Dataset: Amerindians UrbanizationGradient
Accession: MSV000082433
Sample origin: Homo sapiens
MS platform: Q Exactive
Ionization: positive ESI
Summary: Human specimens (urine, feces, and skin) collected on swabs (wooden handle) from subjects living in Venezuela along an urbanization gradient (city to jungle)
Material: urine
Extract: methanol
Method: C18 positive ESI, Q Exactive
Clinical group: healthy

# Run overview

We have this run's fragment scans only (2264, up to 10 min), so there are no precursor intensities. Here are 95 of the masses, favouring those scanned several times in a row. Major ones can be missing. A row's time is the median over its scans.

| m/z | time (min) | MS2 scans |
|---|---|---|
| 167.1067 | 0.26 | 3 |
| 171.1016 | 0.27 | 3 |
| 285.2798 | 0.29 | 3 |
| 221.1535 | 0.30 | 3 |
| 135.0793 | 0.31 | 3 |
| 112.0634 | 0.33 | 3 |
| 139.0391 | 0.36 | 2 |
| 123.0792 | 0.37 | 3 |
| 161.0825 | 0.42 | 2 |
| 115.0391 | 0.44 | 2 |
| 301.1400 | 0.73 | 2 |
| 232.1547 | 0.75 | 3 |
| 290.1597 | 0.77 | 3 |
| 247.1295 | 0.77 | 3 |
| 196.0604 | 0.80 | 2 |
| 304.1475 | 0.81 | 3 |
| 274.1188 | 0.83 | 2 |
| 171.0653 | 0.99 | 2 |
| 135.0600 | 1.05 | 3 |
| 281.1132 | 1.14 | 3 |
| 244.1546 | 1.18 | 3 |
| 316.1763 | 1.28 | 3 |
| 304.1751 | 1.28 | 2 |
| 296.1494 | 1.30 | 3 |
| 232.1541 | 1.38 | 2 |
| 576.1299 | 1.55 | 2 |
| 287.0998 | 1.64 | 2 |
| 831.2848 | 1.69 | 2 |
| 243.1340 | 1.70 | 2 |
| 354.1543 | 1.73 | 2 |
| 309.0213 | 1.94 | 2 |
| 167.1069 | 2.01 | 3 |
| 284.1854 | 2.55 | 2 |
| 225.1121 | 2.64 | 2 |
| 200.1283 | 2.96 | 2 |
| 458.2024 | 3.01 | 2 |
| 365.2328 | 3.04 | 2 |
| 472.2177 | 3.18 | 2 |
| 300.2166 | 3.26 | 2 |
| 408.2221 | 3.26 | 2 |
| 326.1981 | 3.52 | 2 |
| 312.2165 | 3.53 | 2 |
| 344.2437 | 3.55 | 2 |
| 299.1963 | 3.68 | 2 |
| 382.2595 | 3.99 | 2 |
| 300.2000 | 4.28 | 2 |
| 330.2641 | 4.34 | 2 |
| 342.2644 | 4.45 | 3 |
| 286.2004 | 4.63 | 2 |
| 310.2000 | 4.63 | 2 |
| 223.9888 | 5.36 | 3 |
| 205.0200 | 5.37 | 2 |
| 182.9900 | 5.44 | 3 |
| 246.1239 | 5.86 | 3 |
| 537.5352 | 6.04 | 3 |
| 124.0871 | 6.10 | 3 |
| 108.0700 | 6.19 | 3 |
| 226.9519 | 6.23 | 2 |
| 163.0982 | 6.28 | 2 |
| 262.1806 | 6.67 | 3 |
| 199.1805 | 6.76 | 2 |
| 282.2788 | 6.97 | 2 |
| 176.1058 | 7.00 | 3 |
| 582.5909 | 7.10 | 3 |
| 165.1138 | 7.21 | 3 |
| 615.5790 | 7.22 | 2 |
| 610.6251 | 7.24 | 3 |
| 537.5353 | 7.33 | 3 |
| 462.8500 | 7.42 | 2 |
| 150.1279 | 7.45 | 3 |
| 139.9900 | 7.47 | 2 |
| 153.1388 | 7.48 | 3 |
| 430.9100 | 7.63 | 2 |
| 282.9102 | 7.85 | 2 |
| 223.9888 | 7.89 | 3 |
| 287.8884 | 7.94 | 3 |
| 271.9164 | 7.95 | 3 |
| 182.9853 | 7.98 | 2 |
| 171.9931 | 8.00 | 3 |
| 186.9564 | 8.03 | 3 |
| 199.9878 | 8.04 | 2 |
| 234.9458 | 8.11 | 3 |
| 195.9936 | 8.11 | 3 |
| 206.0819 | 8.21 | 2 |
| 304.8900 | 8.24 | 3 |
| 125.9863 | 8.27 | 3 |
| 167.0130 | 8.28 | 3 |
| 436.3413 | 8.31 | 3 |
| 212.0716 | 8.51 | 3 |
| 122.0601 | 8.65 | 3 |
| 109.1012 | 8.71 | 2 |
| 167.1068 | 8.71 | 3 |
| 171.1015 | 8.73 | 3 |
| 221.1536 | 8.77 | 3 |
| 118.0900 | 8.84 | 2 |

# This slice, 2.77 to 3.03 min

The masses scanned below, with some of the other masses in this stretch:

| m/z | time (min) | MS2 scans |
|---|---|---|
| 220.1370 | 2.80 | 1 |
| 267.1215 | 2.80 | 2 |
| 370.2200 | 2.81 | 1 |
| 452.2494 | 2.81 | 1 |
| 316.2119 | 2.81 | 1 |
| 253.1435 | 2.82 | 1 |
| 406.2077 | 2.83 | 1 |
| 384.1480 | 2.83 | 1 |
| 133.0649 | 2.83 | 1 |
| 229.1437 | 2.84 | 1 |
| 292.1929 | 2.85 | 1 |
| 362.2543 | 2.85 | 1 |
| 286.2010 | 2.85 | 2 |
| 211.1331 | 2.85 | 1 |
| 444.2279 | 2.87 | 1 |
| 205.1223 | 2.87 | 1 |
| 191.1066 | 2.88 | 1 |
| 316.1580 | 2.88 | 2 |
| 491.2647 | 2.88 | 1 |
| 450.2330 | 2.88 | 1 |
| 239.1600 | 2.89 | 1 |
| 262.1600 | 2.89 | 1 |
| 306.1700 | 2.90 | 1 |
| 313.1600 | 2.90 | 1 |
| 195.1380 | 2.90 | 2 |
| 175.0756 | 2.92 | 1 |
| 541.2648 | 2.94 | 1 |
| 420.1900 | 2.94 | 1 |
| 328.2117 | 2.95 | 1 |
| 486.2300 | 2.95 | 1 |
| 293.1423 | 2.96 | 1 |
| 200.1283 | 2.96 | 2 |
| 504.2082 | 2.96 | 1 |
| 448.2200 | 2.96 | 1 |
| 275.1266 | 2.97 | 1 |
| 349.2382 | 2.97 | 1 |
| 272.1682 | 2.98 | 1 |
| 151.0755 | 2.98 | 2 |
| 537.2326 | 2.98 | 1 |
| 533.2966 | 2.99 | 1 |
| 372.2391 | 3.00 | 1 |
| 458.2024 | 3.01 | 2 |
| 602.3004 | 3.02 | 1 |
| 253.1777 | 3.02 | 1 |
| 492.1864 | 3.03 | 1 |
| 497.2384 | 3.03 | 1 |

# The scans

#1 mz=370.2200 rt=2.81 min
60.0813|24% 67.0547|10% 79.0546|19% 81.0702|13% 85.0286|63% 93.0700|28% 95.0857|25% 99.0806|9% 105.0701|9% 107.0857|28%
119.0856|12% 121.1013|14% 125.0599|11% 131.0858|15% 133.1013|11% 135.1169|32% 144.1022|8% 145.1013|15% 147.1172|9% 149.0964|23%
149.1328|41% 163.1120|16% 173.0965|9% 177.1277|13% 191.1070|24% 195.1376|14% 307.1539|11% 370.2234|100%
C19H32NO6+; most likely C19H31NO6 as [M+H]+. No structure assigned.
Peak formulas, by exact mass:
- 60.0813 = C3H10N+
- 67.0547 = C5H7+
- 79.0546 = C6H7+
- 81.0702 = C6H9+
- 85.0286 = C4H5O2+
- 93.0700 = C7H9+
- 95.0857 = C7H11+
- 99.0806 = C6H11O+
- 105.0701 = C8H9+
- 107.0857 = C8H11+
- 119.0856 = C9H11+
- 121.1013 = C9H13+
- 125.0599 = C7H9O2+
- 131.0858 = C10H11+
- 133.1013 = C10H13+
- 135.1169 = C10H15+
- 144.1022 = C7H14NO2+
- 145.1013 = C11H13+
- 147.1172 = C11H15+
- 149.0964 = C10H13O+
- 149.1328 = C11H17+
- 163.1120 = C11H15O+
- 173.0965 = C12H13O+
- 177.1277 = C12H17O+
- 191.1070 = C12H15O2+
- 195.1376 = C12H19O2+
- 307.1539 = C17H23O5+
- 370.2234 = precursor

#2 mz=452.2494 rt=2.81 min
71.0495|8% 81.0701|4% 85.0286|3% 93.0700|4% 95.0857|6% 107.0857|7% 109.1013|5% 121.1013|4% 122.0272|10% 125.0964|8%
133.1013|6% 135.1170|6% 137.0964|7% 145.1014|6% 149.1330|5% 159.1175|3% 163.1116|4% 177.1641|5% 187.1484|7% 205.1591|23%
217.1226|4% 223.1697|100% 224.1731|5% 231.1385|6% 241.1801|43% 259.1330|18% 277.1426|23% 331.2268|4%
C20H38NO10+; most likely C20H34O10 as [M+NH4]+. No structure assigned.
Peak formulas, by exact mass:
- 71.0495 = C4H7O+
- 95.0857 = C7H11+
- 107.0857 = C8H11+
- 109.1013 = C8H13+
- 121.1013 = C9H13+
- 125.0964 = C8H13O+
- 133.1013 = C10H13+
- 135.1170 = C10H15+
- 137.0964 = C9H13O+
- 145.1014 = C11H13+
- 149.1330 = C11H17+
- 177.1641 = C13H21+
- 187.1484 = C14H19+
- 205.1591 = C14H21O+
- 223.1697 = C14H23O2+
- 231.1385 = C15H19O2+
- 241.1801 = C14H25O3+

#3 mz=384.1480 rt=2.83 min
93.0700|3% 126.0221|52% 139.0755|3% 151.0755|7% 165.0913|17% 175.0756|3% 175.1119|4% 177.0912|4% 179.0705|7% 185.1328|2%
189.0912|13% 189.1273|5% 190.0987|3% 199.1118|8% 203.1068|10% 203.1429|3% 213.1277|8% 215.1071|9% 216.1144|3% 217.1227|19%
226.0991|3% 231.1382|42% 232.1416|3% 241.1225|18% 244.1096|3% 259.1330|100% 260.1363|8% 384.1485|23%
C18H26NO6S+; most likely C18H25NO6S as [M+H]+. No structure assigned.
Peak formulas, by exact mass:
- 126.0221 = C2H8NO3S+
- 151.0755 = C9H11O2+
- 165.0913 = C10H13O2+
- 179.0705 = C10H11O3+
- 189.0912 = C12H13O2+
- 189.1273 = C13H17O+
- 199.1118 = C14H15O+
- 203.1068 = C13H15O2+
- 213.1277 = C15H17O+
- 215.1071 = C14H15O2+
- 217.1227 = C14H17O2+
- 231.1382 = C15H19O2+
- 241.1225 = C16H17O2+
- 259.1330 = C16H19O3+
- 384.1485 = precursor

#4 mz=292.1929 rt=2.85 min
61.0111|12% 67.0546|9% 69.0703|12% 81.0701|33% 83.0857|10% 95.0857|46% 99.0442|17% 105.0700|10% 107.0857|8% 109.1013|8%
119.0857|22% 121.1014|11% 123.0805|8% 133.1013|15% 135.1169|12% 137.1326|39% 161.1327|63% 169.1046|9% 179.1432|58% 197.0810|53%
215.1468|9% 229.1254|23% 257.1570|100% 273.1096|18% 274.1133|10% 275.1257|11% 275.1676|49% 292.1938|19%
Precursor loses NH3 to 275.1676, H2O + NH3 to 257.1570. Fragments with one fitting formula: 161.1327 C12H17+, 83.0857 C6H11+, 81.0701 C6H9+, 69.0703 C5H9+, 67.0546 C5H7+. Ranked ion formulas (unconfirmed): C14H30NO3S+, score 0.26.

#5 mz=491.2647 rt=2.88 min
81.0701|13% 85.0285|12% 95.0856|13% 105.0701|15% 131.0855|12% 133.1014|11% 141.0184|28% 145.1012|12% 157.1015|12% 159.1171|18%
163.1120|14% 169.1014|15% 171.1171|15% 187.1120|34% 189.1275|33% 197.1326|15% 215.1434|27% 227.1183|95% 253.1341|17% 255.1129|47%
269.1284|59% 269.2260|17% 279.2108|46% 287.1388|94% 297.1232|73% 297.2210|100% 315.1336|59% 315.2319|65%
Ion formula probably C27H39O8+.
Peak formulas, by exact mass:
- 81.0701 = C6H9+
- 85.0285 = C4H5O2+
- 95.0856 = C7H11+
- 105.0701 = C8H9+
- 131.0855 = C10H11+
- 133.1014 = C10H13+
- 141.0184 = C6H5O4+
- 145.1012 = C11H13+
- 157.1015 = C12H13+
- 159.1171 = C12H15+
- 163.1120 = C11H15O+
- 169.1014 = C13H13+
- 171.1171 = C13H15+
- 187.1120 = C13H15O+
- 189.1275 = C13H17O+
- 197.1326 = C15H17+
- 215.1434 = C15H19O+
- 269.2260 = C20H29+
- 279.2108 = C21H27+
- 297.2210 = C21H29O+
- 315.2319 = C21H31O2+

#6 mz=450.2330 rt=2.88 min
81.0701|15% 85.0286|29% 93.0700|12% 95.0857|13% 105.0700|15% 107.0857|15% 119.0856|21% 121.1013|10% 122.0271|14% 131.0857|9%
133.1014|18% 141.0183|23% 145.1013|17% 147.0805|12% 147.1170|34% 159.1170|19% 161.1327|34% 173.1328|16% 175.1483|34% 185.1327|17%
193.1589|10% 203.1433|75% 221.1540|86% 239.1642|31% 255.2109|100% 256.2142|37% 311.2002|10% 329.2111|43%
Ion formula probably C20H36NO10+. A better scan would help confirm this.
Peak formulas, by exact mass:
- 81.0701 = C6H9+
- 85.0286 = C4H5O2+
- 93.0700 = C7H9+
- 95.0857 = C7H11+
- 105.0700 = C8H9+
- 107.0857 = C8H11+
- 119.0856 = C9H11+
- 121.1013 = C9H13+
- 131.0857 = C10H11+
- 133.1014 = C10H13+
- 141.0183 = C6H5O4+
- 145.1013 = C11H13+
- 147.0805 = C10H11O+
- 147.1170 = C11H15+
- 159.1170 = C12H15+
- 161.1327 = C12H17+
- 173.1328 = C13H17+
- 175.1483 = C13H19+
- 185.1327 = C14H17+
- 193.1589 = C13H21O+
- 203.1433 = C14H19O+
- 221.1540 = C14H21O2+
- 239.1642 = C14H23O3+
- 255.2109 = C19H27+

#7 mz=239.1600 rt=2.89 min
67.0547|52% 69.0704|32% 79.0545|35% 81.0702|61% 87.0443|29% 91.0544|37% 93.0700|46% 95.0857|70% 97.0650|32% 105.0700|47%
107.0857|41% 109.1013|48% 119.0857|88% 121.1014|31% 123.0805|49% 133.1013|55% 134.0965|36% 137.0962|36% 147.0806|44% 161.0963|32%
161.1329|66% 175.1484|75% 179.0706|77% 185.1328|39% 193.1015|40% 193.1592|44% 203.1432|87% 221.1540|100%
Fragments with one fitting formula: 161.1329 C12H17+, 87.0443 C4H7O2+, 69.0704 C5H9+, 67.0547 C5H7+.

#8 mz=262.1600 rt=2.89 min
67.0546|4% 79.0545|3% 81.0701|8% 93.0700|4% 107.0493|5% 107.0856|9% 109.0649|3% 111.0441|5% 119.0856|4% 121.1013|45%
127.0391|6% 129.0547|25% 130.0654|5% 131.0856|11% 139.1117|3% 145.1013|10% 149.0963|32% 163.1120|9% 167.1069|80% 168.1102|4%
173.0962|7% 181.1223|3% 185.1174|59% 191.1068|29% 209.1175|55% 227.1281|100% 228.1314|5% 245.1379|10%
Fragments with one fitting formula: 131.0856 C10H11+, 130.0654 C9H8N+, 81.0701 C6H9+.

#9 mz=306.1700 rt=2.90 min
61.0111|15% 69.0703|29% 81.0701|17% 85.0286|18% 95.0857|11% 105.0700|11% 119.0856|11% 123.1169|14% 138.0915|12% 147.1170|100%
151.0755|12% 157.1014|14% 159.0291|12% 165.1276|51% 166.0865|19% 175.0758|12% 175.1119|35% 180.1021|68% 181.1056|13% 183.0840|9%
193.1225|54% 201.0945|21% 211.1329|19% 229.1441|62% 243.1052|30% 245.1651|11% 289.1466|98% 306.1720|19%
Ion formula probably C17H24NO4+. A better scan would help confirm this.
Peak formulas, by exact mass:
- 69.0703 = C5H9+
- 81.0701 = C6H9+
- 85.0286 = C4H5O2+
- 95.0857 = C7H11+
- 105.0700 = C8H9+
- 119.0856 = C9H11+
- 123.1169 = C9H15+
- 138.0915 = C8H12NO+
- 147.1170 = C11H15+
- 151.0755 = C9H11O2+
- 157.1014 = C12H13+
- 165.1276 = C11H17O+
- 166.0865 = C9H12NO2+
- 175.0758 = C11H11O2+
- 175.1119 = C12H15O+
- 180.1021 = C10H14NO2+
- 193.1225 = C12H17O2+
- 211.1329 = C12H19O3+ loss of C5H5NO
- 229.1441 = C12H21O4+ loss of C5H3N
- 306.1720 = precursor

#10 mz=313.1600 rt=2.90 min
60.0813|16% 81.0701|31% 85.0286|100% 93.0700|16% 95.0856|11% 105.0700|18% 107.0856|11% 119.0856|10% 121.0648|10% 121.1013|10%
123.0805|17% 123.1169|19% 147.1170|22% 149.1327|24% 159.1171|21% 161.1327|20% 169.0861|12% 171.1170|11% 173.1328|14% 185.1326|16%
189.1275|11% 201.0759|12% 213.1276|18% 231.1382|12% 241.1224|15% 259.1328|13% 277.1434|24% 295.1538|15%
Fragments with one fitting formula: 173.1328 C13H17+, 161.1327 C12H17+, 159.1171 C12H15+, 149.1327 C11H17+, 147.1170 C11H15+, 123.1169 C9H15+, 121.1013 C9H13+, 119.0856 C9H11+, 107.0856 C8H11+, 105.0700 C8H9+, 95.0856 C7H11+, 93.0700 C7H9+, 85.0286 C4H5O2+, 81.0701 C6H9+, 60.0813 C3H10N+.

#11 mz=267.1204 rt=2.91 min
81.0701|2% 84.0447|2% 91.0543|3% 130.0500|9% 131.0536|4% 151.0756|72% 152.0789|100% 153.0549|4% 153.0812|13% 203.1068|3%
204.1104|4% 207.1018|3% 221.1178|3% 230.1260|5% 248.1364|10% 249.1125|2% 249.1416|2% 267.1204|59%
Ion formula probably C12H20NaO5+. A better scan would help confirm this.

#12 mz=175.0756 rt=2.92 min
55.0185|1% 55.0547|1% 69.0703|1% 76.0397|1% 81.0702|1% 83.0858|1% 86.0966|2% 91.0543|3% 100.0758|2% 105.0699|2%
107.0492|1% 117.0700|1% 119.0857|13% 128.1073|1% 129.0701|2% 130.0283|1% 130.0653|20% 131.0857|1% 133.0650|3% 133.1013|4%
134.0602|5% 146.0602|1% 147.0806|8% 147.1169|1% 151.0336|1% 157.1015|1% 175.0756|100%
Ion formula probably C11H11O2+.

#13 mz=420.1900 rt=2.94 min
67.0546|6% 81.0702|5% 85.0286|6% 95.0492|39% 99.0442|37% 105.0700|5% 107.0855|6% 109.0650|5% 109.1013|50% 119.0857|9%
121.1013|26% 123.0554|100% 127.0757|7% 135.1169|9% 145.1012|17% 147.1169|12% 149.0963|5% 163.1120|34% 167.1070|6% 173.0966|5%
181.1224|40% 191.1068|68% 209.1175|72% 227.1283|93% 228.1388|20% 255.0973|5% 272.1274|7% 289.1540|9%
Fragments with one fitting formula: 147.1169 C11H15+, 145.1012 C11H13+, 135.1169 C10H15+, 127.0757 C7H11O2+, 121.1013 C9H13+, 119.0857 C9H11+, 109.1013 C8H13+, 107.0855 C8H11+, 85.0286 C4H5O2+, 81.0702 C6H9+, 67.0546 C5H7+.

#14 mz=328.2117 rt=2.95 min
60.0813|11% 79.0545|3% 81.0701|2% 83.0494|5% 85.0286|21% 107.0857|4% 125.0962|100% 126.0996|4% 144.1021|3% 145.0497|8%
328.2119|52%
Ion formula probably C17H30NO5+.
Peak formulas, by exact mass:
- 60.0813 = C3H10N+
- 83.0494 = C5H7O+
- 85.0286 = C4H5O2+
- 107.0857 = C8H11+
- 125.0962 = C8H13O+
- 145.0497 = C6H9O4+
- 328.2119 = precursor

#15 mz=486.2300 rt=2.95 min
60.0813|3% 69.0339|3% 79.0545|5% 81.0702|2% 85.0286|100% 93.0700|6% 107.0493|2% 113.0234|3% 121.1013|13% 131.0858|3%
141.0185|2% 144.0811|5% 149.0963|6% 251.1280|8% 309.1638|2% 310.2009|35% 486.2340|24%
C23H36NO10+; most likely C23H35NO10 as [M+H]+. No structure assigned.
Peak formulas, by exact mass:
- 79.0545 = C6H7+
- 85.0286 = C4H5O2+
- 93.0700 = C7H9+
- 121.1013 = C9H13+
- 144.0811 = C10H10N+
- 149.0963 = C10H13O+
- 251.1280 = C14H19O4+
- 310.2009 = C17H28NO4+
- 486.2340 = precursor

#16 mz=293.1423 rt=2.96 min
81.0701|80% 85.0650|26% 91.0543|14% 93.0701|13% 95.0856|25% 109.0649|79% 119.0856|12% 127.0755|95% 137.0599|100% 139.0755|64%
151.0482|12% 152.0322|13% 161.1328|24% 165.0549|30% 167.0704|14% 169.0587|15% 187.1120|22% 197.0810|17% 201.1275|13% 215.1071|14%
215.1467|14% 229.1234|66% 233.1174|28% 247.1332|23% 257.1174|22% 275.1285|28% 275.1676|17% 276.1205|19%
Fragments with one fitting formula: 161.1328 C12H17+, 119.0856 C9H11+, 95.0856 C7H11+, 93.0701 C7H9+, 91.0543 C7H7+, 81.0701 C6H9+. Ranked ion formulas (unconfirmed): C13H25O5S+, score 0.16.

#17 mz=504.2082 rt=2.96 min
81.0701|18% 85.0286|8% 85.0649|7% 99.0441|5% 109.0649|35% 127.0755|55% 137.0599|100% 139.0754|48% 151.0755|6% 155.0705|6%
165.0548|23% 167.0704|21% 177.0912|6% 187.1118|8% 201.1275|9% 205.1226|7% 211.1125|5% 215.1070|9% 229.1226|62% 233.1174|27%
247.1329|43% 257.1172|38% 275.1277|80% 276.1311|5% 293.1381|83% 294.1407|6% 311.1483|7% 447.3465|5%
C22H34NO12+; most likely C22H30O12 as [M+NH4]+. No structure assigned.
Peak formulas, by exact mass:
- 81.0701 = C6H9+
- 85.0286 = C4H5O2+
- 85.0649 = C5H9O+
- 99.0441 = C5H7O2+
- 109.0649 = C7H9O+
- 127.0755 = C7H11O2+
- 137.0599 = C8H9O2+
- 139.0754 = C8H11O2+
- 151.0755 = C9H11O2+
- 155.0705 = C8H11O3+
- 165.0548 = C9H9O3+
- 167.0704 = C9H11O3+
- 177.0912 = C11H13O2+
- 187.1118 = C13H15O+
- 201.1275 = C14H17O+
- 205.1226 = C13H17O2+
- 211.1125 = C15H15O+
- 215.1070 = C14H15O2+
- 229.1226 = C15H17O2+
- 233.1174 = C14H17O3+
- 247.1329 = C15H19O3+
- 257.1172 = C16H17O3+
- 275.1277 = C16H19O4+
- 293.1381 = C16H21O5+
- 311.1483 = C16H23O6+

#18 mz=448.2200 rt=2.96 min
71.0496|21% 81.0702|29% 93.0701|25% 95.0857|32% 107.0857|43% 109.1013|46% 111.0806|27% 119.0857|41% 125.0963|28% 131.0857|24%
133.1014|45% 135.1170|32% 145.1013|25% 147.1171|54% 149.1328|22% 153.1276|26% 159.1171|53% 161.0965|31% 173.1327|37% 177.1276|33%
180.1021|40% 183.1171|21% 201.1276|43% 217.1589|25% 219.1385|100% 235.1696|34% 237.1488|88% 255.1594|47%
Fragments with one fitting formula: 173.1327 C13H17+, 159.1171 C12H15+, 149.1328 C11H17+, 147.1171 C11H15+, 145.1013 C11H13+, 135.1170 C10H15+, 133.1014 C10H13+, 131.0857 C10H11+, 119.0857 C9H11+, 109.1013 C8H13+, 107.0857 C8H11+, 95.0857 C7H11+, 93.0701 C7H9+, 81.0702 C6H9+, 71.0496 C4H7O+. Ranked ion formulas (unconfirmed): C20H34NO10+, score 0.22.

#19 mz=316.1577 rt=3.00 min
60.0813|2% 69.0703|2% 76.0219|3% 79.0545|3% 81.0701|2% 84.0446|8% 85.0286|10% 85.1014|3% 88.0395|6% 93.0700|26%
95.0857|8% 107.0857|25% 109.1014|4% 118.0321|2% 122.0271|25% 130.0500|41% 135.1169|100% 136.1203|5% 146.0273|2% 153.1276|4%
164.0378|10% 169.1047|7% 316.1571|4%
Ion formula probably C15H26NO4S+. A better scan would help confirm this.
Peak formulas, by exact mass:
- 84.0446 = C4H6NO+
- 85.0286 = C4H5O2+
- 88.0395 = C3H6NO2+
- 93.0700 = C7H9+
- 95.0857 = C7H11+
- 107.0857 = C8H11+
- 122.0271 = C3H8NO2S+
- 130.0500 = C5H8NO3+
- 135.1169 = C10H15+
- 153.1276 = C10H17O+
- 164.0378 = C5H10NO3S+
- 169.1047 = C10H17S+
- 316.1571 = precursor

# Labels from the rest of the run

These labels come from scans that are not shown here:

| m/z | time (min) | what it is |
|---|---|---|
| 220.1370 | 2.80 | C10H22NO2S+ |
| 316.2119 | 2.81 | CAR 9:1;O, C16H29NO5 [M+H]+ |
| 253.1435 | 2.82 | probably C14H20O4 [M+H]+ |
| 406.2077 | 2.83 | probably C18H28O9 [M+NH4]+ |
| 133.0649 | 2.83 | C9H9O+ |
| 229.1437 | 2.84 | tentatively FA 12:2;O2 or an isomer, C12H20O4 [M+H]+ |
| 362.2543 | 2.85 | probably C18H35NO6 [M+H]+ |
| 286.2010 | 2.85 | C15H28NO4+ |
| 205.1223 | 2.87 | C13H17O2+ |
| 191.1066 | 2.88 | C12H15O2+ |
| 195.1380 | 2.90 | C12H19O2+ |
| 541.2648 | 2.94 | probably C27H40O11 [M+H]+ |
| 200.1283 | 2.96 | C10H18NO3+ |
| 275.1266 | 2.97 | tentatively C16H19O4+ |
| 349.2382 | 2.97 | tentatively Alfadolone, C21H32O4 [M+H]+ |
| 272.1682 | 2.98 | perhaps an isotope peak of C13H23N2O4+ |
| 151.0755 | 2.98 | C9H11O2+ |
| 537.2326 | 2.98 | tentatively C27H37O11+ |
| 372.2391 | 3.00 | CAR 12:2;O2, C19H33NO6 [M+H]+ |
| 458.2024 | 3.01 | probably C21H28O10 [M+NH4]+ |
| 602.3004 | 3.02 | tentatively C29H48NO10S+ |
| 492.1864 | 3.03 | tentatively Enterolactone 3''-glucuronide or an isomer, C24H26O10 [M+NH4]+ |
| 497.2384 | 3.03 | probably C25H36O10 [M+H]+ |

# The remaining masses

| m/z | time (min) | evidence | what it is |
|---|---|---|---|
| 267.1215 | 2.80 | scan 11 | tentatively C12H20NaO5+ |
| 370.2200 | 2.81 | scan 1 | probably C19H31NO6 [M+H]+ |
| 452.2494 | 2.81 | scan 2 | probably C20H34O10 [M+NH4]+ |
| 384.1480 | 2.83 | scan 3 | probably C18H25NO6S [M+H]+ |
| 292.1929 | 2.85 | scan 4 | unassigned |
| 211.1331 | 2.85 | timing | probably [M+H-H2O]+ of the molecule that gives 229.1437 (tentatively FA 12:2;O2 or an isomer) |
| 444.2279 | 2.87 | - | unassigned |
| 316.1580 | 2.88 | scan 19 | tentatively C15H26NO4S+ |
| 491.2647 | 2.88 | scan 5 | tentatively C27H39O8+ |
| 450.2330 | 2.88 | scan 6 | tentatively C20H36NO10+ |
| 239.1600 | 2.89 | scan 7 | unassigned |
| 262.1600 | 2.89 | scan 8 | unassigned |
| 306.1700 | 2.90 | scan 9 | tentatively C17H24NO4+ |
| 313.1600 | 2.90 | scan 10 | unassigned |
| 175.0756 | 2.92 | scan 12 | tentatively C11H11O2+ |
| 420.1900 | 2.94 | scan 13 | unassigned |
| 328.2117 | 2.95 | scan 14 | tentatively C17H30NO5+ |
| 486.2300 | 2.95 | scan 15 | probably C23H35NO10 [M+H]+ |
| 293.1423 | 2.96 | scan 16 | unassigned |
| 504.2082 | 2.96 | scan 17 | probably C22H30O12 [M+NH4]+ |
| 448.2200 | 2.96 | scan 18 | unassigned |
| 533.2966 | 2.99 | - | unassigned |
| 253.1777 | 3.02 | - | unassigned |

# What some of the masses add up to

- At 2.84 min, 2 masses probably come from one molecule, tentatively FA 12:2;O2 or an isomer (C12H20O4): 229.1437 [M+H]+ and 211.1331 [M+H-H2O]+.